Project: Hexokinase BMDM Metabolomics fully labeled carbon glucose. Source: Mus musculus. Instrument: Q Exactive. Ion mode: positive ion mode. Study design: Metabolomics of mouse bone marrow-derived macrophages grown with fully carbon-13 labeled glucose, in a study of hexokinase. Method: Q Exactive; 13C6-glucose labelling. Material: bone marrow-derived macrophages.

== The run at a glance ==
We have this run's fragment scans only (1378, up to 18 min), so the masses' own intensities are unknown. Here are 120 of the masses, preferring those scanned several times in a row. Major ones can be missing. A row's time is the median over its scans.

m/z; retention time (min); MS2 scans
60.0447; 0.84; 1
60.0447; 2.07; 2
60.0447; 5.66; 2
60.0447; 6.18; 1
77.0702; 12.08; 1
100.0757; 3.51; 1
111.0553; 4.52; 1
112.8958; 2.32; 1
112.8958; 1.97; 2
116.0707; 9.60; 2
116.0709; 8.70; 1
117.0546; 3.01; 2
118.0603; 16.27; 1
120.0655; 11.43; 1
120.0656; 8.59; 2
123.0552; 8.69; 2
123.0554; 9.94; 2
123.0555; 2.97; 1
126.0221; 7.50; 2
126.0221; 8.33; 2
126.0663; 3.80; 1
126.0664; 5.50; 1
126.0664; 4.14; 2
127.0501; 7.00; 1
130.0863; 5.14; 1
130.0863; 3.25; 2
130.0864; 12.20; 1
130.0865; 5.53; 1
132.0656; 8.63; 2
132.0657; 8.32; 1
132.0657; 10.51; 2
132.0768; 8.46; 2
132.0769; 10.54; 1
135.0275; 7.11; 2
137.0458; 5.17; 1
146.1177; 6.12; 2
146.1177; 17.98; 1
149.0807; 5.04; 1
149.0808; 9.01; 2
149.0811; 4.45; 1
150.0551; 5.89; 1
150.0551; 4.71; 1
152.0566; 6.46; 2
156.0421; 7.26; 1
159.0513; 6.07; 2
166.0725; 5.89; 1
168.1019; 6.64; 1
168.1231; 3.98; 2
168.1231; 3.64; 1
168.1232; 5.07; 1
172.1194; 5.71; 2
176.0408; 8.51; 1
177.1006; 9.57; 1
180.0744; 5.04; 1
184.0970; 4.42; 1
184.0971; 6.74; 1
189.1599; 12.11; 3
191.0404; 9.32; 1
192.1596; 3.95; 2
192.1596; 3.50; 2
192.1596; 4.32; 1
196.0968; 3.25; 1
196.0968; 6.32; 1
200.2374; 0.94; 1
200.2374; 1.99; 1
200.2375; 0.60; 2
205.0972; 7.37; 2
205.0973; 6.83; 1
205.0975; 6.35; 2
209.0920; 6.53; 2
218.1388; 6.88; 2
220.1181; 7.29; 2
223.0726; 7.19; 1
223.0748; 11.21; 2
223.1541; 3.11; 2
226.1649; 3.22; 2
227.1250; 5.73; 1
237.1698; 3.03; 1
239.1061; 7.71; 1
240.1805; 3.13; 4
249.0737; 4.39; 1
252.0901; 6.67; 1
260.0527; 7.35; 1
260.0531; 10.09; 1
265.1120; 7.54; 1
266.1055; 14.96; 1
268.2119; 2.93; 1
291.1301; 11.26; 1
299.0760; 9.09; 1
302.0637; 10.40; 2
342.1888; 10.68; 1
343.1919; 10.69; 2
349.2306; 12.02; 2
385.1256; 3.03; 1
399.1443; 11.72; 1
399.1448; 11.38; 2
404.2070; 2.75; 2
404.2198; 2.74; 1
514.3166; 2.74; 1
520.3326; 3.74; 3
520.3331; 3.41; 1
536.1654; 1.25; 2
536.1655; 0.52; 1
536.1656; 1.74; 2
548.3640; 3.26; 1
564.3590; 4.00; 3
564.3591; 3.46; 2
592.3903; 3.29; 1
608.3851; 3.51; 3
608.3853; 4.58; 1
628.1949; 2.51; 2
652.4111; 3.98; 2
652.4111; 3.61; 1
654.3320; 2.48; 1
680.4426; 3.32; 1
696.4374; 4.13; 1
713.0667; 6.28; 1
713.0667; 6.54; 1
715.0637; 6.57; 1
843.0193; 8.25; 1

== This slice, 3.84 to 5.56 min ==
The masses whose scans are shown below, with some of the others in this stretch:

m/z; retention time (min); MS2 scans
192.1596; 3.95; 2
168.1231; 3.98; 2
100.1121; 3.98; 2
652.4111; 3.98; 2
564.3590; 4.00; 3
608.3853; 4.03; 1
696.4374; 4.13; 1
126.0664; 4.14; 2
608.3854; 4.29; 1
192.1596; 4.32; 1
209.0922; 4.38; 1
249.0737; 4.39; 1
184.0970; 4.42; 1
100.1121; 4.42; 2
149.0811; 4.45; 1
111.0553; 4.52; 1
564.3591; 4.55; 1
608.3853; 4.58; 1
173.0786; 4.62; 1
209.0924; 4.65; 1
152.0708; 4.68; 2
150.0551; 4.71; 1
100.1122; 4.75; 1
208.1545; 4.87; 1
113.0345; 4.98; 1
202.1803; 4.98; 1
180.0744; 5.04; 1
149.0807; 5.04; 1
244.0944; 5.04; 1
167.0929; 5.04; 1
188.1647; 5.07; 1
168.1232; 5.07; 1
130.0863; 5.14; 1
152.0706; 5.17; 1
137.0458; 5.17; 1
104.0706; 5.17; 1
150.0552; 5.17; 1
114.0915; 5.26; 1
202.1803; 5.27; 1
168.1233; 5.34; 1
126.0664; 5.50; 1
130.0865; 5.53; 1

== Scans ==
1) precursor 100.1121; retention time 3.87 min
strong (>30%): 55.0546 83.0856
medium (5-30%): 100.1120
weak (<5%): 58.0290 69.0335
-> The ion is C6H14N+. Estimated probability 1.00. Likely class: Organonitrogen compounds.
Peaks: 55.0546 C4H7+ (C2H7N lost); 83.0856 C6H11+ (NH3 lost); 100.1120 C6H14N+ (precursor)

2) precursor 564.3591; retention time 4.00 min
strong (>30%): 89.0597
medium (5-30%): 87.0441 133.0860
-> C24H50O13, seen as [M+NH4]+; assigned to dodecaethylene glycol, OCCOCCOCCOCCOCCOCCOCCOCCOCCOCCOCCOCCO. Estimated probability 0.95. Likely class: Organooxygen compounds.
Ranked candidates for C24H50O13 [M+NH4]+: dodecaethylene glycol, OCCOCCOCCOCCOCCOCCOCCOCCOCCOCCOCCOCCO (95%); none of these (5%)
Peaks: 87.0441 C4H7O2+; 89.0597 C4H9O2+ (*CCOCCO); 133.0860 C6H13O3+ (*CCOCCOCCO)

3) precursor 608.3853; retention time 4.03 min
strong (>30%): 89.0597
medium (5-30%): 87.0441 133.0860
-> C26H54O14, seen as [M+NH4]+; assigned to HO-PEG13-OH, OCCOCCOCCOCCOCCOCCOCCOCCOCCOCCOCCOCCOCCO. Estimated probability 0.96. Likely class: Organooxygen compounds.
Ranked candidates for C26H54O14 [M+NH4]+: HO-PEG13-OH, OCCOCCOCCOCCOCCOCCOCCOCCOCCOCCOCCOCCOCCO (96%); none of these (4%)
Peaks: 87.0441 C4H7O2+; 89.0597 C4H9O2+ (*CCOCCO); 133.0860 C6H13O3+ (*CCOCCOCCO)

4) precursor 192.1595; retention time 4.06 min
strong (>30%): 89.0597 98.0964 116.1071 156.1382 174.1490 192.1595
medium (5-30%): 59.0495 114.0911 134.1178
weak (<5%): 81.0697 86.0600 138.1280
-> Level 2: Triisopropanolamine | C9H21NO3 | [M+H]+ | CC(O)CN(CC(C)O)CC(C)O A positional isomer or stereoisomer could give the same spectrum.
Peaks: 59.0495 C3H7O+ (C6H15NO2 lost); 81.0697 C6H9+; 98.0964 C6H12N+; 114.0911 C6H12NO+; 116.1071 C6H14NO+ (C3H8O2 lost); 138.1280 C9H16N+ (3 H2O lost); 156.1382 C9H18NO+ (2 H2O lost); 174.1490 C9H20NO2+ (H2O lost); 192.1595 C9H22NO3+ (precursor)

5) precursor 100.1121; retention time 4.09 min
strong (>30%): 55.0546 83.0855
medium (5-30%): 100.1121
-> The ion is C6H14N+. Estimated probability 1.00. Likely class: Organonitrogen compounds.
Peaks: 55.0546 C4H7+ (C2H7N lost); 83.0855 C6H11+ (NH3 lost); 100.1121 C6H14N+ (precursor)

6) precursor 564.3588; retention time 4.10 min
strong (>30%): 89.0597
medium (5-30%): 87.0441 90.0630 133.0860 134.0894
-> Tentative: dodecaethylene glycol (C24H50O13, [M+NH4]+), OCCOCCOCCOCCOCCOCCOCCOCCOCCOCCOCCOCCO, or a close isomer. Belongs to Organic oxygen compounds / Organooxygen compounds.
Peaks: 87.0441 C4H7O2+; 89.0597 C4H9O2+; 133.0860 C6H13O3+

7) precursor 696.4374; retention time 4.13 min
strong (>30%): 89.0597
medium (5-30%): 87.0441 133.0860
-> HO-PEG15-OH, OCCOCCOCCOCCOCCOCCOCCOCCOCCOCCOCCOCCOCCOCCOCCO or a close isomer (C30H62O16, [M+NH4]+). Estimated probability 0.91. Likely class: Organooxygen compounds.
Ranked candidates for C30H62O16 [M+NH4]+: HO-PEG15-OH, OCCOCCOCCOCCOCCOCCOCCOCCOCCOCCOCCOCCOCCOCCOCCO (44%); none of these (56%)
Peaks: 87.0441 C4H7O2+; 89.0597 C4H9O2+; 133.0860 C6H13O3+

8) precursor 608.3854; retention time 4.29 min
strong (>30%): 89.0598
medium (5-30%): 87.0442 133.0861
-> C26H54O14, seen as [M+NH4]+; assigned to HO-PEG13-OH, OCCOCCOCCOCCOCCOCCOCCOCCOCCOCCOCCOCCOCCO. Estimated probability 0.96. Likely class: Organooxygen compounds.
Ranked candidates for C26H54O14 [M+NH4]+: HO-PEG13-OH, OCCOCCOCCOCCOCCOCCOCCOCCOCCOCCOCCOCCOCCO (96%); none of these (4%)
Peaks: 87.0442 C4H7O2+; 89.0598 C4H9O2+ (*CCOCCO); 133.0861 C6H13O3+ (*CCOCCOCCO)

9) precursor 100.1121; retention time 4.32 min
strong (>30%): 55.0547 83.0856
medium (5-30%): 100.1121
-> The ion is C6H14N+. Estimated probability 1.00. Likely class: Organonitrogen compounds.
Peaks: 55.0547 C4H7+ (C2H7N lost); 83.0856 C6H11+ (NH3 lost); 100.1121 C6H14N+ (precursor)

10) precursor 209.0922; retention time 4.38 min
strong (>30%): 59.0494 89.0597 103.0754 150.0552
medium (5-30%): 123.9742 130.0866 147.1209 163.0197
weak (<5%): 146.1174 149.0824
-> C10H13N2O3+ fits the precursor's mass; [M+H]+ of C10H12N2O3. Structure not assigned.
Peaks: 59.0494 C3H7O+ (C7H6N2O2 lost); 89.0597 C4H9O2+ (C6H4N2O lost); 150.0552 C8H8NO2+ (C2H5NO lost)

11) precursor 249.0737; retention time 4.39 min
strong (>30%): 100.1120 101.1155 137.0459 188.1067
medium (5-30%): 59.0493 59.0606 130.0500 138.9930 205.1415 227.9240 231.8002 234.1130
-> Fragments with one fitting formula: 137.0459 C5H5N4O+, 130.0500 C5H8NO3+, 100.1120 C6H14N+, 59.0606 C2H7N2+, 59.0493 C3H7O+.

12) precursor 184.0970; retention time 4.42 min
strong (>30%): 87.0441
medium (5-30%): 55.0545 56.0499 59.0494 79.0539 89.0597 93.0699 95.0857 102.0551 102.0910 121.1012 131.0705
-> Tentative composition C9H14NO3+. Estimated probability 0.84.
Peaks: 55.0545 C4H7+ (C5H7NO3 lost); 56.0499 C3H6N+ (C6H8O3 lost); 59.0494 C3H7O+ (C6H7NO2 lost); 79.0539 C6H7+ (C3H7NO3 lost); 87.0441 C4H7O2+ (C5H7NO lost); 89.0597 C4H9O2+ (C5H5NO lost); 93.0699 C7H9+ (C2H5NO3 lost); 95.0857 C7H11+ (C2H3NO3 lost); 102.0551 C4H8NO2+ (C5H6O lost); 102.0910 C5H12NO+ (C4H2O2 lost); 131.0705 C6H11O3+ (C3H3N lost)

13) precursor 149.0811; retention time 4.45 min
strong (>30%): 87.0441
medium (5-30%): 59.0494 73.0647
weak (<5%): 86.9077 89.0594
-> Ion C6H13O4+, likely [M+H]+ of C6H12O4; structure open. Estimated probability 0.99.
Peaks: 59.0494 C3H7O+ (C3H6O3 lost); 73.0647 C4H9O+ (C2H4O3 lost); 87.0441 C4H7O2+ (C2H6O2 lost); 89.0594 C4H9O2+ (C2H4O2 lost)

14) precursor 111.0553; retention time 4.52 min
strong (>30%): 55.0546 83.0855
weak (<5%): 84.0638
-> Ion C5H7N2O+, likely [M+H]+ of C5H6N2O; structure open. Some main peaks are unassigned, so the spectrum may be mixed.

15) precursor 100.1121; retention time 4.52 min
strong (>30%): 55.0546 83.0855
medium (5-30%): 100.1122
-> The ion is C6H14N+. Estimated probability 1.00. Likely class: Organonitrogen compounds.
Peaks: 55.0546 C4H7+ (C2H7N lost); 83.0855 C6H11+ (NH3 lost); 100.1122 C6H14N+ (precursor)

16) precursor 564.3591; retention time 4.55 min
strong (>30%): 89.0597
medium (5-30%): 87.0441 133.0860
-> Tentative: dodecaethylene glycol (C24H50O13, [M+NH4]+), O(CCOCCOCCOCCOCCO)CCOCCOCCOCCOCCOCCOCCO, or a close isomer. Class: Organooxygen compounds.
Peaks: 87.0441 C4H7O2+; 89.0597 C4H9O2+; 133.0860 C6H13O3+

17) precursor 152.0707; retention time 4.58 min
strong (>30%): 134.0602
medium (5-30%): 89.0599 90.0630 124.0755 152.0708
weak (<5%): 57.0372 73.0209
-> The ion is C8H10NO2+. Estimated probability 1.00.
Peaks: 124.0755 C7H10NO+ (CO lost); 134.0602 C8H8NO+ (H2O lost); 152.0708 C8H10NO2+ (precursor)

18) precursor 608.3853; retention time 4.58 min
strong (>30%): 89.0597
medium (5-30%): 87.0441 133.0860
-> C26H54O14, seen as [M+NH4]+; assigned to HO-PEG13-OH, OCCOCCOCCOCCOCCOCCOCCOCCOCCOCCOCCOCCOCCO. Estimated probability 0.96.
Ranked candidates for C26H54O14 [M+NH4]+: HO-PEG13-OH, OCCOCCOCCOCCOCCOCCOCCOCCOCCOCCOCCOCCOCCO (96%); none of these (4%)
Peaks: 87.0441 C4H7O2+; 89.0597 C4H9O2+ (*CCOCCO); 133.0860 C6H13O3+ (*CCOCCOCCO)

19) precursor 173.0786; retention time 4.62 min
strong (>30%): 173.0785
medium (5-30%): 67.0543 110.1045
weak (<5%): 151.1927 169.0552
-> Tentative composition C6H14NaO4+. This ion alone may not settle the call.

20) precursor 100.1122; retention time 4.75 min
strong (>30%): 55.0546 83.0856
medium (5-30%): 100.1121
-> The ion is C6H14N+. Estimated probability 1.00. Likely class: Organonitrogen compounds.
Peaks: 55.0546 C4H7+ (C2H7N lost); 83.0856 C6H11+ (NH3 lost); 100.1121 C6H14N+ (precursor)

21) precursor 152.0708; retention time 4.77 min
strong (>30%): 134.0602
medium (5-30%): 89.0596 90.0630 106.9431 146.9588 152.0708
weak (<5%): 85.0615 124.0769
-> The ion is C8H10NO2+. Estimated probability 1.00.
Peaks: 134.0602 C8H8NO+ (H2O lost); 152.0708 C8H10NO2+ (precursor)

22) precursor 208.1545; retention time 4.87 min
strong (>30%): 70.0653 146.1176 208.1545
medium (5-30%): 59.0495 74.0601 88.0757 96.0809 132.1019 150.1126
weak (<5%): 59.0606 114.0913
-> The ion is C9H22NO4+. Estimated probability 1.00.
Ranked candidates for C9H22NO4 [M]+: tris(2-hydroxyethyl)-(2-hydroxypropyl)azanium, CC(O)C[N+](CCO)(CCO)CCO (19%); none of these (81%)
Peaks: 59.0495 C3H7O+ (C6H15NO3 lost); 70.0653 C4H8N+; 74.0601 C3H8NO+ (C6H14O3 lost); 88.0757 C4H10NO+ (C5H12O3 lost); 96.0809 C6H10N+; 114.0913 C6H12NO+; 132.1019 C6H14NO2+ (C3H8O2 lost); 146.1176 C7H16NO2+ (C2H6O2 lost); 150.1126 C6H16NO3+ (C3H6O lost); 208.1545 C9H22NO4+ (precursor)

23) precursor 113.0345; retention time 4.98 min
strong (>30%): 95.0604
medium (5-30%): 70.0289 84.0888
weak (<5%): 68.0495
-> Tentative composition C4H5N2O2+.

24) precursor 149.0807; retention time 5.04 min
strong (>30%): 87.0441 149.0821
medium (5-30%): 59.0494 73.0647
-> Ion C6H13O4+, likely [M+H]+ of C6H12O4; structure open. Estimated probability 0.99.
Peaks: 59.0494 C3H7O+ (C3H6O3 lost); 73.0647 C4H9O+ (C2H4O3 lost); 87.0441 C4H7O2+ (C2H6O2 lost); 149.0821 C6H13O4+ (precursor)

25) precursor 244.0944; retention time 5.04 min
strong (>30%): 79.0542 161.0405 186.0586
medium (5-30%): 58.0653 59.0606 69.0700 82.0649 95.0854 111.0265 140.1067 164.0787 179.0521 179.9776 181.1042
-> Fragments with one fitting formula: 140.1067 C8H14NO+, 95.0854 C7H11+, 82.0649 C5H8N+, 79.0542 C6H7+, 69.0700 C5H9+, 59.0606 C2H7N2+, 58.0653 C3H8N+.

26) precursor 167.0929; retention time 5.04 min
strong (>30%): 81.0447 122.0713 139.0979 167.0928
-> The ion is C7H11N4O+. Estimated probability 1.00.
Peaks: 81.0447 C4H5N2+ (C3H6N2O lost); 122.0713 C6H8N3+ (CH3NO lost); 139.0979 C6H11N4+ (CO lost); 167.0928 C7H11N4O+ (precursor)

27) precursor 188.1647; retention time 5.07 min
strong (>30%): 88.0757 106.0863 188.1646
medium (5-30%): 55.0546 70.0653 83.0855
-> The ion is C10H22NO2+. Estimated probability 1.00. Likely class: Organonitrogen compounds.
Peaks: 55.0546 C4H7+ (C6H15NO2 lost); 70.0653 C4H8N+ (C6H14O2 lost); 83.0855 C6H11+ (C4H11NO2 lost); 88.0757 C4H10NO+ (C6H12O lost); 106.0863 C4H12NO2+ (C6H10 lost); 188.1646 C10H22NO2+ (precursor)

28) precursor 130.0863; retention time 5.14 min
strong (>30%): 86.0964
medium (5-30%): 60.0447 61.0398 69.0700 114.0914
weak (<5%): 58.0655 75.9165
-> The ion is C6H12NO2+. Estimated probability 0.99.
Peaks: 58.0655 C3H8N+ (C3H4O2 lost); 60.0447 C2H6NO+ (C4H6O lost); 69.0700 C5H9+ (CH3NO2 lost); 86.0964 C5H12N+ (CO2 lost)

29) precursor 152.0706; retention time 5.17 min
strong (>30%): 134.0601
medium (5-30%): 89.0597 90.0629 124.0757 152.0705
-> The ion is C8H10NO2+. Estimated probability 1.00.
Peaks: 124.0757 C7H10NO+ (CO lost); 134.0601 C8H8NO+ (H2O lost); 152.0705 C8H10NO2+ (precursor)

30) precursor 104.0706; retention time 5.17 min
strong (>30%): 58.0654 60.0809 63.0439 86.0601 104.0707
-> The ion is C4H10NO2+. Estimated probability 1.00.
Peaks: 58.0654 C3H8N+ (CH2O2 lost); 60.0809 C3H10N+ (CO2 lost); 63.0439 C2H7O2+ (C2H3N lost); 86.0601 C4H8NO+ (H2O lost); 104.0707 C4H10NO2+ (precursor)

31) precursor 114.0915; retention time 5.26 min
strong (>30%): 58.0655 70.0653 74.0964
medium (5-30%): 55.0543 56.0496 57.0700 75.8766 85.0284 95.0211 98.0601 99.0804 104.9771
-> Tentative composition C6H12NO+. The call may need more than this one scan. Estimated probability 0.84.
Ranked candidates for C6H11NO [M+H]+: 2,4,5-trimethyl-2,5-dihydro-1,3-oxazole, CC1=NC(C)OC1C (13%); none of these (87%)
Peaks: 55.0543 C4H7+ (C2H5NO lost); 56.0496 C3H6N+ (C3H6O lost); 57.0700 C4H9+ (C2H3NO lost); 58.0655 C3H8N+ (C3H4O lost); 70.0653 C4H8N+ (C2H4O lost); 98.0601 C5H8NO+ (CH4 lost)

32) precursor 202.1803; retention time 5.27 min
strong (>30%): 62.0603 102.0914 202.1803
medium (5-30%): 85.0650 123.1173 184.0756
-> Putatively 4-Hydroxy-1-(2-hydroxyethyl)-2,2,6,6-tetramethylpiperidine (C11H23NO2, [M+H]+): CC1(C)CC(O)CC(C)(C)N1CCO.
Peaks: 62.0603 C2H8NO+ (C9H16O lost); 85.0650 C5H9O+ (C6H15NO lost); 102.0914 C5H12NO+ (C6H12O lost); 123.1173 C9H15+; 202.1803 C11H24NO2+ (precursor)

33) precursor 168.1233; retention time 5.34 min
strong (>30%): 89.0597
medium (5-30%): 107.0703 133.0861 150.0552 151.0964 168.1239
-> [M+NH4]+ of C6H14O4; a weak lead is Triethylene glycol, OCCOCCOCCO or something close to it. Estimated probability 0.52. Likely class: Organooxygen compounds.
Ranked candidates for C6H14O4 [M+NH4]+: Triethylene glycol, OCCOCCOCCO (47%); none of these (53%)
Peaks: 89.0597 C4H9O2+; 107.0703 C4H11O3+ (C2H7NO lost); 133.0861 C6H13O3+ (H2O + NH3 lost); 151.0964 C6H15O4+ (NH3 lost); 168.1239 C6H18NO4+ (precursor)

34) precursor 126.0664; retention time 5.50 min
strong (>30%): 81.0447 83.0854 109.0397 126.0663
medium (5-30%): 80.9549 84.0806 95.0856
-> Ion C5H8N3O+, likely [M+H]+ of C5H7N3O; structure open.

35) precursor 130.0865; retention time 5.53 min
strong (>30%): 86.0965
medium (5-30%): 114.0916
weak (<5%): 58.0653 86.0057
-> Ion C6H12NO2+, likely [M+H]+ of C6H11NO2; structure open. Estimated probability 0.88.
Peaks: 58.0653 C3H8N+ (C3H4O2 lost); 86.0965 C5H12N+ (CO2 lost)

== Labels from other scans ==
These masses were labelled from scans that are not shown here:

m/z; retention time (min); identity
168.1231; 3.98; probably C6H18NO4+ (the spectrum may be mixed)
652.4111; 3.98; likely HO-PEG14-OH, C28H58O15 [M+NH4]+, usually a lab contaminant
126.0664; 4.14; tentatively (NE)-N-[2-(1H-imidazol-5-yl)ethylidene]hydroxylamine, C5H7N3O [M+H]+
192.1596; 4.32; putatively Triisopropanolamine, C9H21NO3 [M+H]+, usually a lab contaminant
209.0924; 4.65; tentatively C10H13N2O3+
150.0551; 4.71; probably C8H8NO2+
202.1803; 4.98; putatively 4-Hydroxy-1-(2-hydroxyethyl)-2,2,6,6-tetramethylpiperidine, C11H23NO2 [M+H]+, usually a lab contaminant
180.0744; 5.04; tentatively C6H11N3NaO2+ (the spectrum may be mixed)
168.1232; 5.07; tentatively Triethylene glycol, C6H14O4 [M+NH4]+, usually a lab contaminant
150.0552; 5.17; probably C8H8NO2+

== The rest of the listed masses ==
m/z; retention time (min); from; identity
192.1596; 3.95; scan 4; putatively Triisopropanolamine, C9H21NO3 [M+H]+, usually a lab contaminant
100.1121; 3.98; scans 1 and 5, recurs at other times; C6H14N+ (perhaps background, or a peak's tail)
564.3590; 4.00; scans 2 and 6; dodecaethylene glycol, C24H50O13 [M+NH4]+, usually a lab contaminant
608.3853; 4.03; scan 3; HO-PEG13-OH, C26H54O14 [M+NH4]+, usually a lab contaminant
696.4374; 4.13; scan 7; HO-PEG15-OH or an isomer, C30H62O16 [M+NH4]+, usually a lab contaminant
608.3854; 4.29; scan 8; HO-PEG13-OH, C26H54O14 [M+NH4]+, usually a lab contaminant
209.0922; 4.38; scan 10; probably C10H12N2O3 [M+H]+
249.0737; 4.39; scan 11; unlabelled
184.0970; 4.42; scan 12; tentatively C9H14NO3+
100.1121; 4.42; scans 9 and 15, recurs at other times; C6H14N+ (perhaps background, or a peak's tail)
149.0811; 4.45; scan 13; probably C6H12O4 [M+H]+
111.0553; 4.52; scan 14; probably C5H6N2O [M+H]+ (the spectrum may be mixed)
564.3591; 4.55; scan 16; tentatively dodecaethylene glycol or an isomer, C24H50O13 [M+NH4]+, usually a lab contaminant
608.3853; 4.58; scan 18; HO-PEG13-OH, C26H54O14 [M+NH4]+, usually a lab contaminant
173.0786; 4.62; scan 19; tentatively C6H14NaO4+
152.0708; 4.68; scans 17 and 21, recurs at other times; C8H10NO2+ (perhaps background, or a peak's tail)
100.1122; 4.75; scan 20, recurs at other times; C6H14N+ (perhaps background, or a peak's tail)
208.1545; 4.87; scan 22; C9H22NO4+
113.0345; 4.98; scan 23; tentatively C4H5N2O2+
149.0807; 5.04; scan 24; probably C6H12O4 [M+H]+
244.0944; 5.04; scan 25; unlabelled
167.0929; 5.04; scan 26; C7H11N4O+
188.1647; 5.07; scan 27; C10H22NO2+
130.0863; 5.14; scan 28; C6H12NO2+
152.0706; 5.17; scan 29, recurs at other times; C8H10NO2+ (perhaps background, or a peak's tail)
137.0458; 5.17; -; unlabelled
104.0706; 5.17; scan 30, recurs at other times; C4H10NO2+ (perhaps background, or a peak's tail)
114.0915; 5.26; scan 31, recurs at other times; tentatively C6H12NO+ (perhaps background, or a peak's tail)
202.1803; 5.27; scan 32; putatively 4-Hydroxy-1-(2-hydroxyethyl)-2,2,6,6-tetramethylpiperidine, C11H23NO2 [M+H]+, usually a lab contaminant
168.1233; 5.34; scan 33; tentatively Triethylene glycol or an isomer, C6H14O4 [M+NH4]+, usually a lab contaminant
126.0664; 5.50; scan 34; probably C5H7N3O [M+H]+
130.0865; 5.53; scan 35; probably C6H11NO2 [M+H]+